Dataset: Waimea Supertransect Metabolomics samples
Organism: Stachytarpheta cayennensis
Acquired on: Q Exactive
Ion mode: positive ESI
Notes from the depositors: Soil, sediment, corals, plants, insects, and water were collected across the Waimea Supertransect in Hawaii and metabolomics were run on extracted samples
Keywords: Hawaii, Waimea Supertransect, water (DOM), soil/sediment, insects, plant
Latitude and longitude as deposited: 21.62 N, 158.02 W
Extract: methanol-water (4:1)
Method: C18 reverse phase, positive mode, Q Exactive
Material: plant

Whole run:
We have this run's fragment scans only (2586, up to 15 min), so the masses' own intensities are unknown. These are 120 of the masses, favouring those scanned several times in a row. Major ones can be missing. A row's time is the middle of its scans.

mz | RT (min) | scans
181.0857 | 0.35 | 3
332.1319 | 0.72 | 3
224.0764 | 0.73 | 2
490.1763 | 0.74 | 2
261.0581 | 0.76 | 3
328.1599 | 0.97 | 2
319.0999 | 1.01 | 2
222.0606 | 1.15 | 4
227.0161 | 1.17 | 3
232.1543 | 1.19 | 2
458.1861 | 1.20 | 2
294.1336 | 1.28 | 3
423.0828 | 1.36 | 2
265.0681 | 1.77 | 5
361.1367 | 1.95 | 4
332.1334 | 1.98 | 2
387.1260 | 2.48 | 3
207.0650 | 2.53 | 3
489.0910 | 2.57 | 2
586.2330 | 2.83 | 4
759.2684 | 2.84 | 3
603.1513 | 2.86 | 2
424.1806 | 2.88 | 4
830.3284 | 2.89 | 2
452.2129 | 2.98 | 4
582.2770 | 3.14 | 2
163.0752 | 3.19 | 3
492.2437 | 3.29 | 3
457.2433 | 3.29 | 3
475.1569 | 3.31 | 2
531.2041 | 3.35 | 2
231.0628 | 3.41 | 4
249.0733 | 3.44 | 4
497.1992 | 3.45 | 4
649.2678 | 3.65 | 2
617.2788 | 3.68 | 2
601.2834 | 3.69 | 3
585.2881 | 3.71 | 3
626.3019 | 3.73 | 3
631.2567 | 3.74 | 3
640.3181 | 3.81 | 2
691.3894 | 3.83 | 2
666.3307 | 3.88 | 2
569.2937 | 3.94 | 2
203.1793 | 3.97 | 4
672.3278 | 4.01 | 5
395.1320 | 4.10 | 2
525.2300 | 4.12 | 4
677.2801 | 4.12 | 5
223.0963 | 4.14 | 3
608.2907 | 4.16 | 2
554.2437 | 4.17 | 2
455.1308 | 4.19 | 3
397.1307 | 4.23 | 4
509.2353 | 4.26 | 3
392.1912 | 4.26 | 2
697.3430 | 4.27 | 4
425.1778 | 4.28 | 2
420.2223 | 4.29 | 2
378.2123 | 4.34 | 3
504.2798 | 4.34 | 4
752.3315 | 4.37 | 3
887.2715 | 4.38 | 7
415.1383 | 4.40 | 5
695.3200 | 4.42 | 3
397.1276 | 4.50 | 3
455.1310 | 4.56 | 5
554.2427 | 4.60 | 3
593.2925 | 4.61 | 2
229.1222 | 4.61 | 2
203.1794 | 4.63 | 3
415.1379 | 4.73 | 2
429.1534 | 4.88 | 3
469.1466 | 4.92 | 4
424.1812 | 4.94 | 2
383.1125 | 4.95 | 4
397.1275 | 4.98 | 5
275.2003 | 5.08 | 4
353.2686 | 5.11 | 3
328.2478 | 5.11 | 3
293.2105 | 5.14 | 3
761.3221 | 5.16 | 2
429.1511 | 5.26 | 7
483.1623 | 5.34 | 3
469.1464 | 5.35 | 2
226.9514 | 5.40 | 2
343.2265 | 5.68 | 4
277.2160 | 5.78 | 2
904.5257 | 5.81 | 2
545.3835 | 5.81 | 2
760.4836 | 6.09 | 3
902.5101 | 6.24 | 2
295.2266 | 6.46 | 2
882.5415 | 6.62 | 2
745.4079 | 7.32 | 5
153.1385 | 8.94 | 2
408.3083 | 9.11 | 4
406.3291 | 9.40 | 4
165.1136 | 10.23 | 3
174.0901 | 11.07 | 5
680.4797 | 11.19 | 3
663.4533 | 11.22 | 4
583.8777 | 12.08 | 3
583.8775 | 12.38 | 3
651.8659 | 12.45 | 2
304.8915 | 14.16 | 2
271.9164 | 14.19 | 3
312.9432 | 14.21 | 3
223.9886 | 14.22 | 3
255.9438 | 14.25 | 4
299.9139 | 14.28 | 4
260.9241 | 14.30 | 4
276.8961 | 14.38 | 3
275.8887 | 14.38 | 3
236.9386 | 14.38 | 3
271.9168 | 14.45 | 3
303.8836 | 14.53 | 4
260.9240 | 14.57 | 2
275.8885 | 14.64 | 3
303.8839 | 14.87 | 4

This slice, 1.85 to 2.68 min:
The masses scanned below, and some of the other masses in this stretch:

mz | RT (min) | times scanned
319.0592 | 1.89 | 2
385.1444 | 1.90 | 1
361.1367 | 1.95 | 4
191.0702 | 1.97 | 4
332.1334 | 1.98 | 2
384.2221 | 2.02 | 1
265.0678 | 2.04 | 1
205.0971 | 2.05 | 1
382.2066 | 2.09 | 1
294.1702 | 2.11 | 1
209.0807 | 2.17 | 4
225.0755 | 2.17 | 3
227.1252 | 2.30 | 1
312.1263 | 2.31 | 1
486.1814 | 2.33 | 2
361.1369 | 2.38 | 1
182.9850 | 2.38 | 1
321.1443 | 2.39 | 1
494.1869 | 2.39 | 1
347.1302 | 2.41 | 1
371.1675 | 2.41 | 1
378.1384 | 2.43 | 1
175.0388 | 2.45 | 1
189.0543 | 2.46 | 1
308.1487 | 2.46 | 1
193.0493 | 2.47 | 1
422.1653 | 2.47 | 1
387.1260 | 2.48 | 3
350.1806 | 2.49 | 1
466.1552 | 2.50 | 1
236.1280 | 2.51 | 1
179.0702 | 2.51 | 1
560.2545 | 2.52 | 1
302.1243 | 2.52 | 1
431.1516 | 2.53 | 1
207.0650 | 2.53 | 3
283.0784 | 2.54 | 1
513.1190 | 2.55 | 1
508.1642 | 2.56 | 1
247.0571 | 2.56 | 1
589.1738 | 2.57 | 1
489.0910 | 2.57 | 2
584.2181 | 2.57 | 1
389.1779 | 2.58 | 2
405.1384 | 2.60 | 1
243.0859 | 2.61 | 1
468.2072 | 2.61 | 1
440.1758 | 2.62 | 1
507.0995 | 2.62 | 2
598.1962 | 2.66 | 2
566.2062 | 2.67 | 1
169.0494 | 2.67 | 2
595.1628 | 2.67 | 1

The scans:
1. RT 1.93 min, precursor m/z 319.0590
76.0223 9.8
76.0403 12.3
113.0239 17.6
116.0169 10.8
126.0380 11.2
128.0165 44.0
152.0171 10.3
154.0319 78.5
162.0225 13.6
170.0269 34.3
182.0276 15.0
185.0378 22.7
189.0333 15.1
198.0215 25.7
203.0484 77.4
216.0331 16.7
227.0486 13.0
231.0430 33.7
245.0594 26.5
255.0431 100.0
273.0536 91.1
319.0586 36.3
C11H15N2O7S+; most likely C11H14N2O7S as [M+H]+. No structure assigned. Confidence 0.76. Likely class: Carboxylic acids and derivatives.
Assigned peaks: 319.0586 precursor | 273.0536 C10H13N2O5S+ (loss of CH2O2) | 255.0431 C10H11N2O4S+ (loss of CH2O2 + H2O) | 245.0594 C9H13N2O4S+ (loss of C2H2O3) | 231.0430 C8H11N2O4S+ (loss of C3H4O3) | 227.0486 C9H11N2O3S+ (loss of C2H4O4) | 216.0331 C8H10NO4S+ | 203.0484 C7H11N2O3S+ | 198.0215 C8H8NO3S+ | 189.0333 C6H9N2O3S+ | 185.0378 C7H9N2O2S+ | 182.0276 C8H8NO2S+ | 170.0269 C7H8NO2S+ | 162.0225 C5H8NO3S+ | 154.0319 C7H8NOS+ | 152.0171 C7H6NOS+ | 128.0165 C5H6NOS+ | 126.0380 C6H8NS+ | 116.0169 C4H6NOS+ | 113.0239 C5H5O3+ | 76.0403 C2H6NO2+ | 76.0223 C2H6NS+

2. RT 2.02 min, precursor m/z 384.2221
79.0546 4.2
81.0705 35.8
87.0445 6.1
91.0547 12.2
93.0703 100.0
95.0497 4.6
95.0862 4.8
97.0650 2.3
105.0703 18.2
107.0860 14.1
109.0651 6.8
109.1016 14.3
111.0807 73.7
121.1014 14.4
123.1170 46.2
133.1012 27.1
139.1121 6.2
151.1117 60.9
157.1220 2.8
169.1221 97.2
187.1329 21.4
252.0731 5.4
C16H34NO9+; most likely C16H30O9 as [M+NH4]+. No structure assigned. Confidence 0.99.
Assigned peaks: 187.1329 C10H19O3+ | 169.1221 C10H17O2+ | 151.1117 C10H15O+ | 139.1121 C9H15O+ | 133.1012 C10H13+ | 123.1170 C9H15+ | 121.1014 C9H13+ | 111.0807 C7H11O+ | 109.1016 C8H13+ | 109.0651 C7H9O+ | 107.0860 C8H11+ | 105.0703 C8H9+ | 95.0862 C7H11+ | 95.0497 C6H7O+ | 93.0703 C7H9+ | 91.0547 C7H7+ | 87.0445 C4H7O2+ | 81.0705 C6H9+ | 79.0546 C6H7+

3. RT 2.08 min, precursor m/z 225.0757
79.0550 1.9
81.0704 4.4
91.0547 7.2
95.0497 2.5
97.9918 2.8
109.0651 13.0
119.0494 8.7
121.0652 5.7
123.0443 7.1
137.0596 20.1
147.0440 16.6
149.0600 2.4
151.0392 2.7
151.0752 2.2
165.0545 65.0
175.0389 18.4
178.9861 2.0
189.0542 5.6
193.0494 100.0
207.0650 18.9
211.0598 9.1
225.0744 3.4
Composition C11H13O5+; not identified further. Confidence 1.00.
Assigned peaks: 225.0744 precursor | 211.0598 C10H11O5+ (loss of CH2) | 207.0650 C11H11O4+ (loss of H2O) | 193.0494 C10H9O4+ (loss of CH4O) | 189.0542 C11H9O3+ (loss of 2 H2O) | 175.0389 C10H7O3+ | 165.0545 C9H9O3+ (loss of C2H4O2) | 147.0440 C9H7O2+ (loss of C2H6O3) | 137.0596 C8H9O2+ (loss of C3H4O3) | 123.0443 C7H7O2+ | 121.0652 C8H9O+ | 119.0494 C8H7O+ | 109.0651 C7H9O+ | 91.0547 C7H7+ | 81.0704 C6H9+

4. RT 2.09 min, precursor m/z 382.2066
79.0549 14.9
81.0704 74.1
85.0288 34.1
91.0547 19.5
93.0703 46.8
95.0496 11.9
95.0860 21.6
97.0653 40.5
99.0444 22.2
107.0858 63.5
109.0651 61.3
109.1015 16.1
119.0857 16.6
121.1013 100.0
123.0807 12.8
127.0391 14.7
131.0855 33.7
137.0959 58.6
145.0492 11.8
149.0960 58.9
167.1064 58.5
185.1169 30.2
C16H32NO9+; most likely C16H28O9 as [M+NH4]+. No structure assigned. Confidence 0.99.
Assigned peaks: 185.1169 C10H17O3+ | 167.1064 C10H15O2+ | 149.0960 C10H13O+ | 145.0492 C6H9O4+ | 137.0959 C9H13O+ | 131.0855 C10H11+ | 127.0391 C6H7O3+ | 123.0807 C8H11O+ | 121.1013 C9H13+ | 119.0857 C9H11+ | 109.1015 C8H13+ | 109.0651 C7H9O+ | 107.0858 C8H11+ | 99.0444 C5H7O2+ | 97.0653 C6H9O+ | 95.0860 C7H11+ | 95.0496 C6H7O+ | 93.0703 C7H9+ | 91.0547 C7H7+ | 85.0288 C4H5O2+ | 81.0704 C6H9+ | 79.0549 C6H7+

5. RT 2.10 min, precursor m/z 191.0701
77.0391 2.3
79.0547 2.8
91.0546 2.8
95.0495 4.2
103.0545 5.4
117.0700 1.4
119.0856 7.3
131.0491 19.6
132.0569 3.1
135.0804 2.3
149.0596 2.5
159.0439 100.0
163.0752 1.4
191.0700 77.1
Level 3: related to the [M+H-H2O]+ ion of Sinapyl alcohol, COc1cc(C=CCO)cc(OC)c1O, with -H2 (-2.0157 Da). Ion formula C11H11O3+. The formula is firmer than the structure.
Assigned peaks: 191.0700 precursor | 163.0752 C10H11O2+ (loss of CO) | 159.0439 C10H7O2+ (loss of CH4O) | 149.0596 C9H9O2+ (loss of C2H2O) | 135.0804 C9H11O+ (loss of C2O2) | 131.0491 C9H7O+ (loss of C2H4O2) | 119.0856 C9H11+ (loss of C2O3) | 117.0700 C9H9+ (loss of C2H2O3) | 103.0545 C8H7+ (loss of C3H4O3) | 95.0495 C6H7O+ (loss of C5H4O2) | 91.0546 C7H7+ | 79.0547 C6H7+ | 77.0391 C6H5+

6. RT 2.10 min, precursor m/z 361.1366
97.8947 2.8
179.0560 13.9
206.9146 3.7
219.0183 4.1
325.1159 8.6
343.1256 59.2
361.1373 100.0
Composition C16H22N2NaO6+; not identified further. Another ion of the same compound would help confirm this. Confidence 0.95.
Assigned peaks: 361.1373 precursor | 343.1256 C16H20N2NaO5+ (loss of H2O) | 179.0560 C6H11O6+

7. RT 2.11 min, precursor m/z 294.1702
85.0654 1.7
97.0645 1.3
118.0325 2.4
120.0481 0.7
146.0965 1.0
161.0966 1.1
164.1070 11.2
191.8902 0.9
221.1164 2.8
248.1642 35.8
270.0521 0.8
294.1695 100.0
Best ion formula, uncertain: C16H24NO4+. Confidence 0.66.
Assigned peaks: 294.1695 precursor | 248.1642 C15H22NO2+ (loss of CH2O2) | 164.1070 C10H14NO+ | 85.0654 C5H9O+

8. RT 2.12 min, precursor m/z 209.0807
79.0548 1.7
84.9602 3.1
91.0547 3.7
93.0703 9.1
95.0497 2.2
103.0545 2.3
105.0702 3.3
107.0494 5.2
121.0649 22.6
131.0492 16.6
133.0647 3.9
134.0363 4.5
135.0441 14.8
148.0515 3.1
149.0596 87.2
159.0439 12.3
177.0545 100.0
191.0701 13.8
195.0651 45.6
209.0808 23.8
Composition C11H13O4+; not identified further. Confidence 1.00.
Assigned peaks: 209.0808 precursor | 195.0651 C10H11O4+ (loss of CH2) | 191.0701 C11H11O3+ (loss of H2O) | 177.0545 C10H9O3+ (loss of CH4O) | 159.0439 C10H7O2+ | 149.0596 C9H9O2+ (loss of C2H4O2) | 135.0441 C8H7O2+ (loss of C3H6O2) | 131.0492 C9H7O+ (loss of C2H6O3) | 121.0649 C8H9O+ (loss of C3H4O3) | 107.0494 C7H7O+ | 93.0703 C7H9+

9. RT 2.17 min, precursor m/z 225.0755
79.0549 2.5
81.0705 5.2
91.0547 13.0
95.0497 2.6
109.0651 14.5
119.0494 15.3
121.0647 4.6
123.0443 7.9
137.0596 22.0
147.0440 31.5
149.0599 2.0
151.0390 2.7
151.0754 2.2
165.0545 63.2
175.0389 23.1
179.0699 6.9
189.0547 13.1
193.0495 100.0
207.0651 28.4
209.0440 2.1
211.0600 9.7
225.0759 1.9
Composition C11H13O5+; not identified further. Confidence 1.00.
Assigned peaks: 225.0759 precursor | 211.0600 C10H11O5+ (loss of CH2) | 207.0651 C11H11O4+ (loss of H2O) | 193.0495 C10H9O4+ (loss of CH4O) | 189.0547 C11H9O3+ (loss of 2 H2O) | 179.0699 C10H11O3+ (loss of CH2O2) | 175.0389 C10H7O3+ | 165.0545 C9H9O3+ (loss of C2H4O2) | 147.0440 C9H7O2+ (loss of C2H6O3) | 137.0596 C8H9O2+ (loss of C3H4O3) | 123.0443 C7H7O2+ | 121.0647 C8H9O+ | 119.0494 C8H7O+ | 109.0651 C7H9O+ | 91.0547 C7H7+ | 81.0705 C6H9+

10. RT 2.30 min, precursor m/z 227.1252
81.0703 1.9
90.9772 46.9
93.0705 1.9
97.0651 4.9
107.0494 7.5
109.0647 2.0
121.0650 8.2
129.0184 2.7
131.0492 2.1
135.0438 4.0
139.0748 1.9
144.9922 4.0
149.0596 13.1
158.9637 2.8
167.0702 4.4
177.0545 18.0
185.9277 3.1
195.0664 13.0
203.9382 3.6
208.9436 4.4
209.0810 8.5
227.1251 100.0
No confident formula. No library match.

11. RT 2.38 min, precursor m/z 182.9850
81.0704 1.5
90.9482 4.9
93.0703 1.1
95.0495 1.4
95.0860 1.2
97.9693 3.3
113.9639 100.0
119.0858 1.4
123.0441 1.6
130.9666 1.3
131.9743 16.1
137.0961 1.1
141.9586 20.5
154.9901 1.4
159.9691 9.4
Reads as inorganic or metal-containing ion. Confidence 0.80.

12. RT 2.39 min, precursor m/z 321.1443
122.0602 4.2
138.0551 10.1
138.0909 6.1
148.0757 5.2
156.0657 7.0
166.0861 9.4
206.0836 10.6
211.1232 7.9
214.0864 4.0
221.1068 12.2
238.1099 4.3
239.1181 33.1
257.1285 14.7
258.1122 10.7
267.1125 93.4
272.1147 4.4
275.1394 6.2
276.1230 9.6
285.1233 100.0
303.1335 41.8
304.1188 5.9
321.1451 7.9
[M+H]+ of C16H20N2O5; a weak lead is Cc1ncc(CO)c(Cc2nc(C)c(O)c(CO)c2CO)c1O or something close to it. Confidence 0.51. Likely class: Pyridines and derivatives.
Structure candidates for C16H20N2O5 [M+H]+, most likely first: Cc1ncc(CO)c(Cc2nc(C)c(O)c(CO)c2CO)c1O: 32% | Cc1ncc(CO)c(CO)c1Oc1c(C)ncc(CO)c1CO: 5% | Cc1ncc(Cc2nc(C)c(O)c(CO)c2CO)c(CO)c1O: 4% | none of these: 59%
Assigned peaks: 321.1451 precursor | 304.1188 C16H18NO5+ (loss of NH3) | 303.1335 C16H19N2O4+ (loss of H2O) | 285.1233 C16H17N2O3+ (loss of 2 H2O) | 276.1230 C15H18NO4+ (loss of CH3NO) | 275.1394 C15H19N2O3+ (loss of CH2O2) | 267.1125 C16H15N2O2+ (loss of 3 H2O) | 258.1122 C15H16NO3+ (loss of CH5NO2) | 257.1285 C15H17N2O2+ (loss of CH2O2 + H2O) | 239.1181 C15H15N2O+ | 221.1068 C15H13N2+ | 211.1232 C14H15N2+ | 206.0836 C14H10N2+• | 166.0861 C9H12NO2+ | 156.0657 C7H10NO3+ | 148.0757 C9H10NO+ | 138.0909 C8H12NO+ | 138.0551 C7H8NO2+ | 122.0602 C7H8NO+

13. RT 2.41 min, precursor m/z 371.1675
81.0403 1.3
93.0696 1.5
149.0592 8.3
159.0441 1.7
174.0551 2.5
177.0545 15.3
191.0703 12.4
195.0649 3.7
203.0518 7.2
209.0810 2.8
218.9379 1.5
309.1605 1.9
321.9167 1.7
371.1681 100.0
Best ion formula, uncertain: C16H28NaO8+. Another ion of the same compound would help confirm this. Confidence 0.81.
Assigned peaks: 371.1681 precursor | 203.0518 C6H12NaO6+ | 195.0649 C10H11O4+ | 191.0703 C11H11O3+ | 177.0545 C10H9O3+ | 159.0441 C10H7O2+ | 149.0592 C9H9O2+ | 93.0696 C7H9+

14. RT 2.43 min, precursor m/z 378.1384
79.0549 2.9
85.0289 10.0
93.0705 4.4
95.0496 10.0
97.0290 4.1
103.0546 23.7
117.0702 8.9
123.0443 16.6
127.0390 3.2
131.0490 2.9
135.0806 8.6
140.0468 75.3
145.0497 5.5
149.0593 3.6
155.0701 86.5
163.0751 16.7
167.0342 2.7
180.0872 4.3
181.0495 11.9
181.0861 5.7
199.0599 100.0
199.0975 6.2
C15H24NO10+; most likely C15H20O10 as [M+NH4]+. No structure assigned. Confidence 0.72.
Assigned peaks: 199.0975 C10H15O4+ | 199.0599 C9H11O5+ | 181.0861 C10H13O3+ | 181.0495 C9H9O4+ | 180.0872 C6H14NO5+ | 163.0751 C10H11O2+ | 155.0701 C8H11O3+ | 145.0497 C6H9O4+ | 140.0468 C7H8O3+• | 135.0806 C9H11O+ | 123.0443 C7H7O2+ | 117.0702 C9H9+ | 103.0546 C8H7+ | 97.0290 C5H5O2+ | 95.0496 C6H7O+ | 93.0705 C7H9+ | 85.0289 C4H5O2+

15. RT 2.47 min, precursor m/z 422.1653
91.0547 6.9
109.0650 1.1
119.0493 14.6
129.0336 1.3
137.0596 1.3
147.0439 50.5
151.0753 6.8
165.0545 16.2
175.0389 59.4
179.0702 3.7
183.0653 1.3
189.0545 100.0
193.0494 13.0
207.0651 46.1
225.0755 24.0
[M+NH4]+ of C17H24O11; a weak lead is gardenoside, COC(=O)C1=COC(OC2OC(CO)C(O)C(O)C2O)C2C1C=CC2(O)CO or something close to it. Confidence 0.58.
Assigned peaks: 225.0755 C11H13O5+ | 207.0651 C11H11O4+ | 193.0494 C10H9O4+ | 189.0545 C11H9O3+ | 175.0389 C10H7O3+ | 165.0545 C9H9O3+ | 151.0753 C9H11O2+ | 147.0439 C9H7O2+ | 119.0493 C8H7O+ | 91.0547 C7H7+

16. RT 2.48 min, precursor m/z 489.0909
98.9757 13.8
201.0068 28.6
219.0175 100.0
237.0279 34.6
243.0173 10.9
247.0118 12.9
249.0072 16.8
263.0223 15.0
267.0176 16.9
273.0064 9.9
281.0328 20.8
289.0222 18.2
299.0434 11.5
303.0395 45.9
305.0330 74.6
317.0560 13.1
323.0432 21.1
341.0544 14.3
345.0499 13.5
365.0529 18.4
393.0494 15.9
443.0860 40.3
Reads as metal adduct ion. Confidence 0.58.

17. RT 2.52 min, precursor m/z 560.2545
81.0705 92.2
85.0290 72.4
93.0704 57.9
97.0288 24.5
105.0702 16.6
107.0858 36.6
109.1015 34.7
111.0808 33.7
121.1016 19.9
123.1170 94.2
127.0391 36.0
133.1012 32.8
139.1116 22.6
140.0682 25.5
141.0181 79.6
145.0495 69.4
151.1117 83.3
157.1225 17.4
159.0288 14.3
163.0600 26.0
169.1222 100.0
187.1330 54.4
C22H42NO15+; most likely C22H38O15 as [M+NH4]+. No structure assigned. Confidence 0.99.
Assigned peaks: 187.1330 C10H19O3+ | 169.1222 C10H17O2+ | 163.0600 C6H11O5+ | 159.0288 C6H7O5+ | 157.1225 C9H17O2+ | 151.1117 C10H15O+ | 145.0495 C6H9O4+ | 141.0181 C6H5O4+ | 139.1116 C9H15O+ | 133.1012 C10H13+ | 127.0391 C6H7O3+ | 123.1170 C9H15+ | 121.1016 C9H13+ | 111.0808 C7H11O+ | 109.1015 C8H13+ | 107.0858 C8H11+ | 105.0702 C8H9+ | 97.0288 C5H5O2+ | 93.0704 C7H9+ | 85.0290 C4H5O2+ | 81.0705 C6H9+

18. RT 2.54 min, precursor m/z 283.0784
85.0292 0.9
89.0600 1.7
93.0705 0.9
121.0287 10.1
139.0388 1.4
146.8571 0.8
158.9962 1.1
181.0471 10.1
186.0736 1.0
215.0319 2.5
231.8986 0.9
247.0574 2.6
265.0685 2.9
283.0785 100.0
C11H16NaO7+; most likely C11H16O7 as [M+Na]+. No structure assigned. Confidence 0.82.
Assigned peaks: 283.0785 precursor | 265.0685 C11H14NaO6+ (loss of H2O) | 181.0471 C7H10NaO4+ | 139.0388 C7H7O3+ | 121.0287 C7H5O2+ | 93.0705 C7H9+ | 89.0600 C4H9O2+ | 85.0292 C4H5O2+

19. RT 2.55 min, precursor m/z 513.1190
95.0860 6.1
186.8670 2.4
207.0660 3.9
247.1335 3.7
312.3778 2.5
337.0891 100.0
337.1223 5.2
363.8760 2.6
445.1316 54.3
Candidate ion formulas, none certain: C17H25N2O16+, score 0.54; C26H25O9S+, score 0.10. If right, neutral C17H24N2O16, [M+H]+. Under C17H25N2O16+: peaks explained: 337.0891 C11H17N2O10+, 95.0860 C7H11+. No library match.

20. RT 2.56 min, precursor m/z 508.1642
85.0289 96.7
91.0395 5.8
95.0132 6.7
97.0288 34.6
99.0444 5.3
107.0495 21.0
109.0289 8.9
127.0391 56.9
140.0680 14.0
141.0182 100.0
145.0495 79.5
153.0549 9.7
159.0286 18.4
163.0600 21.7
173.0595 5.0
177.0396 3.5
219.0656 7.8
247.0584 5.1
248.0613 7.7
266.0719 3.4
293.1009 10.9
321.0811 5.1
C20H30NO14+; most likely C20H26O14 as [M+NH4]+. No structure assigned. Confidence 0.99. Likely class: Organooxygen compounds.
Assigned peaks: 321.0811 C12H17O10+ | 248.0613 C5H14NO10+ | 219.0656 C12H11O4+ | 173.0595 C11H9O2+ | 163.0600 C6H11O5+ | 159.0286 C6H7O5+ | 153.0549 C8H9O3+ | 145.0495 C6H9O4+ | 141.0182 C6H5O4+ | 127.0391 C6H7O3+ | 109.0289 C6H5O2+ | 107.0495 C7H7O+ | 99.0444 C5H7O2+ | 97.0288 C5H5O2+ | 95.0132 C5H3O2+ | 91.0395 C3H7O3+ | 85.0289 C4H5O2+

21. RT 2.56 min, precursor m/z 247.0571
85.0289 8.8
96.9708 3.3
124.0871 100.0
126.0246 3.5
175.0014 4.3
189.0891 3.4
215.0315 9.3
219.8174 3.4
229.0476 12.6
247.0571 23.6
Best ion formula, uncertain: C11H12NaO5+. This scan alone may not settle the call.

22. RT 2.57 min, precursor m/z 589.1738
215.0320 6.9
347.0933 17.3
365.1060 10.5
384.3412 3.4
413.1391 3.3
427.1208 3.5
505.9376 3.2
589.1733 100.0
Composition C23H34NaO16+; not identified further. This scan alone may not settle the call.

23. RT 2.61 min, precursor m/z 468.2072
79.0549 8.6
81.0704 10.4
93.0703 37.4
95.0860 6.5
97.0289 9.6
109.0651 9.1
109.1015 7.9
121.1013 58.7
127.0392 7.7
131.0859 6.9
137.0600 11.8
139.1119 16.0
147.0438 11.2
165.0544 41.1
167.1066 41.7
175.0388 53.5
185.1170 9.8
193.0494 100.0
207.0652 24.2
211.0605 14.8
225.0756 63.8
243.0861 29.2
C19H34NO12+; most likely C19H30O12 as [M+NH4]+. No structure assigned. Confidence 0.78.
Assigned peaks: 243.0861 C11H15O6+ | 225.0756 C11H13O5+ | 211.0605 C10H11O5+ | 207.0652 C11H11O4+ | 193.0494 C10H9O4+ | 185.1170 C10H17O3+ | 175.0388 C10H7O3+ | 167.1066 C10H15O2+ | 165.0544 C9H9O3+ | 147.0438 C9H7O2+ | 139.1119 C9H15O+ | 137.0600 C8H9O2+ | 131.0859 C10H11+ | 127.0392 C6H7O3+ | 121.1013 C9H13+ | 109.1015 C8H13+ | 109.0651 C7H9O+ | 97.0289 C5H5O2+ | 95.0860 C7H11+ | 93.0703 C7H9+ | 81.0704 C6H9+ | 79.0549 C6H7+

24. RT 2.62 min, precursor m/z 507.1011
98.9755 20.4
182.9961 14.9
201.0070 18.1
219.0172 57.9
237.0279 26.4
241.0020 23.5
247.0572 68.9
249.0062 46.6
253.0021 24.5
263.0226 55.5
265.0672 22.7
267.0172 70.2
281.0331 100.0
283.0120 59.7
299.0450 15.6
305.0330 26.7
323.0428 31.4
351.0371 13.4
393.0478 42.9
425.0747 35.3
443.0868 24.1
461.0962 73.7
Precursor loses CH2O2 to 461.0962, CH2O2 + H2O to 443.0868, C12H20O10 to 182.9961. No confident formula. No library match.

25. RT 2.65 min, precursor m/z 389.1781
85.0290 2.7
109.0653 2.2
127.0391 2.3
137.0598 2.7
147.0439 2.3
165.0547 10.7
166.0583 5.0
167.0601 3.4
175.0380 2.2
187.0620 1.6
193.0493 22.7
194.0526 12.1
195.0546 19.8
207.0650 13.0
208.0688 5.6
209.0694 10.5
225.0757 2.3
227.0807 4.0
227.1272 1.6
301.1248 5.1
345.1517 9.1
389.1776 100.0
Composition C16H30NaO9+; not identified further. This scan alone may not settle the call.

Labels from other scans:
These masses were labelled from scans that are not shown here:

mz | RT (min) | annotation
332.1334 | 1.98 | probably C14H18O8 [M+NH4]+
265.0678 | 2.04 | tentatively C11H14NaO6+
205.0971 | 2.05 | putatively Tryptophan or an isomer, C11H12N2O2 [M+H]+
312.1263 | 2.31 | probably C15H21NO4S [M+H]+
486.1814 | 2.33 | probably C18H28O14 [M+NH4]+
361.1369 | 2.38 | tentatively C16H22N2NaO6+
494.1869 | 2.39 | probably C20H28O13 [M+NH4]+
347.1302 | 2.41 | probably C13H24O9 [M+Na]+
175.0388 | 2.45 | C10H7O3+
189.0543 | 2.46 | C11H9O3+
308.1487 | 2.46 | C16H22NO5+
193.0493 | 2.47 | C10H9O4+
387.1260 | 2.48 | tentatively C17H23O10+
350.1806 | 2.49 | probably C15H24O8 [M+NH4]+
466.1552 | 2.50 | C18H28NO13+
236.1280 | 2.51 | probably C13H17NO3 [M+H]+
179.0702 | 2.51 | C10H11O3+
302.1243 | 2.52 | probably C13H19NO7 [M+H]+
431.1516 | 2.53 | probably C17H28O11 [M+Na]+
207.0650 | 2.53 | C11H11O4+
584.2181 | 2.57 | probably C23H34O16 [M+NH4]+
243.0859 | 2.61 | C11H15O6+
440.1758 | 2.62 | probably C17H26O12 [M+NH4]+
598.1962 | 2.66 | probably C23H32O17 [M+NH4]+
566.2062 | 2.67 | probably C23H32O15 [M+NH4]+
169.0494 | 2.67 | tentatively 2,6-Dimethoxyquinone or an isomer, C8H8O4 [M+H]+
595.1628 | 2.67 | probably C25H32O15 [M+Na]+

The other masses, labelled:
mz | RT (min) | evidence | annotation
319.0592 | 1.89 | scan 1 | probably C11H14N2O7S [M+H]+
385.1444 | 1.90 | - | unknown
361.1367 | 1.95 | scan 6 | probably C16H22N2NaO6+
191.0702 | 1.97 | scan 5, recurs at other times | C11H11O3+ (perhaps background, or a peak's tail)
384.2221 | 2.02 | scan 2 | probably C16H30O9 [M+NH4]+
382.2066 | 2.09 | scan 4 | probably C16H28O9 [M+NH4]+
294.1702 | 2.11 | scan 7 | tentatively C16H24NO4+
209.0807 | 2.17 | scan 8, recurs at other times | C11H13O4+ (perhaps background, or a peak's tail)
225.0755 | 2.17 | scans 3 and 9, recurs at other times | C11H13O5+ (perhaps background, or a peak's tail)
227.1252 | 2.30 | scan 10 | unknown
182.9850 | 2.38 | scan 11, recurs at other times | probably an inorganic or metal-containing ion (perhaps background, or a peak's tail)
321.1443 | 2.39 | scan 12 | tentatively Cc1ncc(CO)c(Cc2nc(C)c(O)c(CO)c2CO)c1O or an isomer, C16H20N2O5 [M+H]+
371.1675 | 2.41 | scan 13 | tentatively C16H28NaO8+
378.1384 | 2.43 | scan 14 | probably C15H20O10 [M+NH4]+
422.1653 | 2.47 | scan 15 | tentatively gardenoside or an isomer, C17H24O11 [M+NH4]+
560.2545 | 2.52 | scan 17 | probably C22H38O15 [M+NH4]+
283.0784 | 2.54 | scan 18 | probably C11H16O7 [M+Na]+
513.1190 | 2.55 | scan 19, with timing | probably [M+Na]+ of the molecule that gives 508.1642 (C20H26O14)
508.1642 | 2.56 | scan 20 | probably C20H26O14 [M+NH4]+
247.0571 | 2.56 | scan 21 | tentatively C11H12NaO5+
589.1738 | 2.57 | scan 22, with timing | probably [M+Na]+ of the molecule that gives 584.2181 (C23H34O16)
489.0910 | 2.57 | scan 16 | probably a metal adduct ion
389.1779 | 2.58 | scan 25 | probably C16H30NaO9+
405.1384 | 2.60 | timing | probably [M+H-H2O]+ of the molecule that gives 440.1758 (C17H26O12)
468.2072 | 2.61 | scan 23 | probably C19H30O12 [M+NH4]+
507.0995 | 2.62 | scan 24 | unknown

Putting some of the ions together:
- At 2.56 min, 2 masses probably come from one molecule, C20H26O14: 508.1642 [M+NH4]+ and 513.1190 [M+Na]+.
- At 2.57 min, 2 masses probably come from one molecule, C23H34O16: 584.2181 [M+NH4]+ and 589.1738 [M+Na]+.
- At 2.62 min, 2 masses probably come from one molecule, C17H26O12: 440.1758 [M+NH4]+ and 405.1384 [M+H-H2O]+.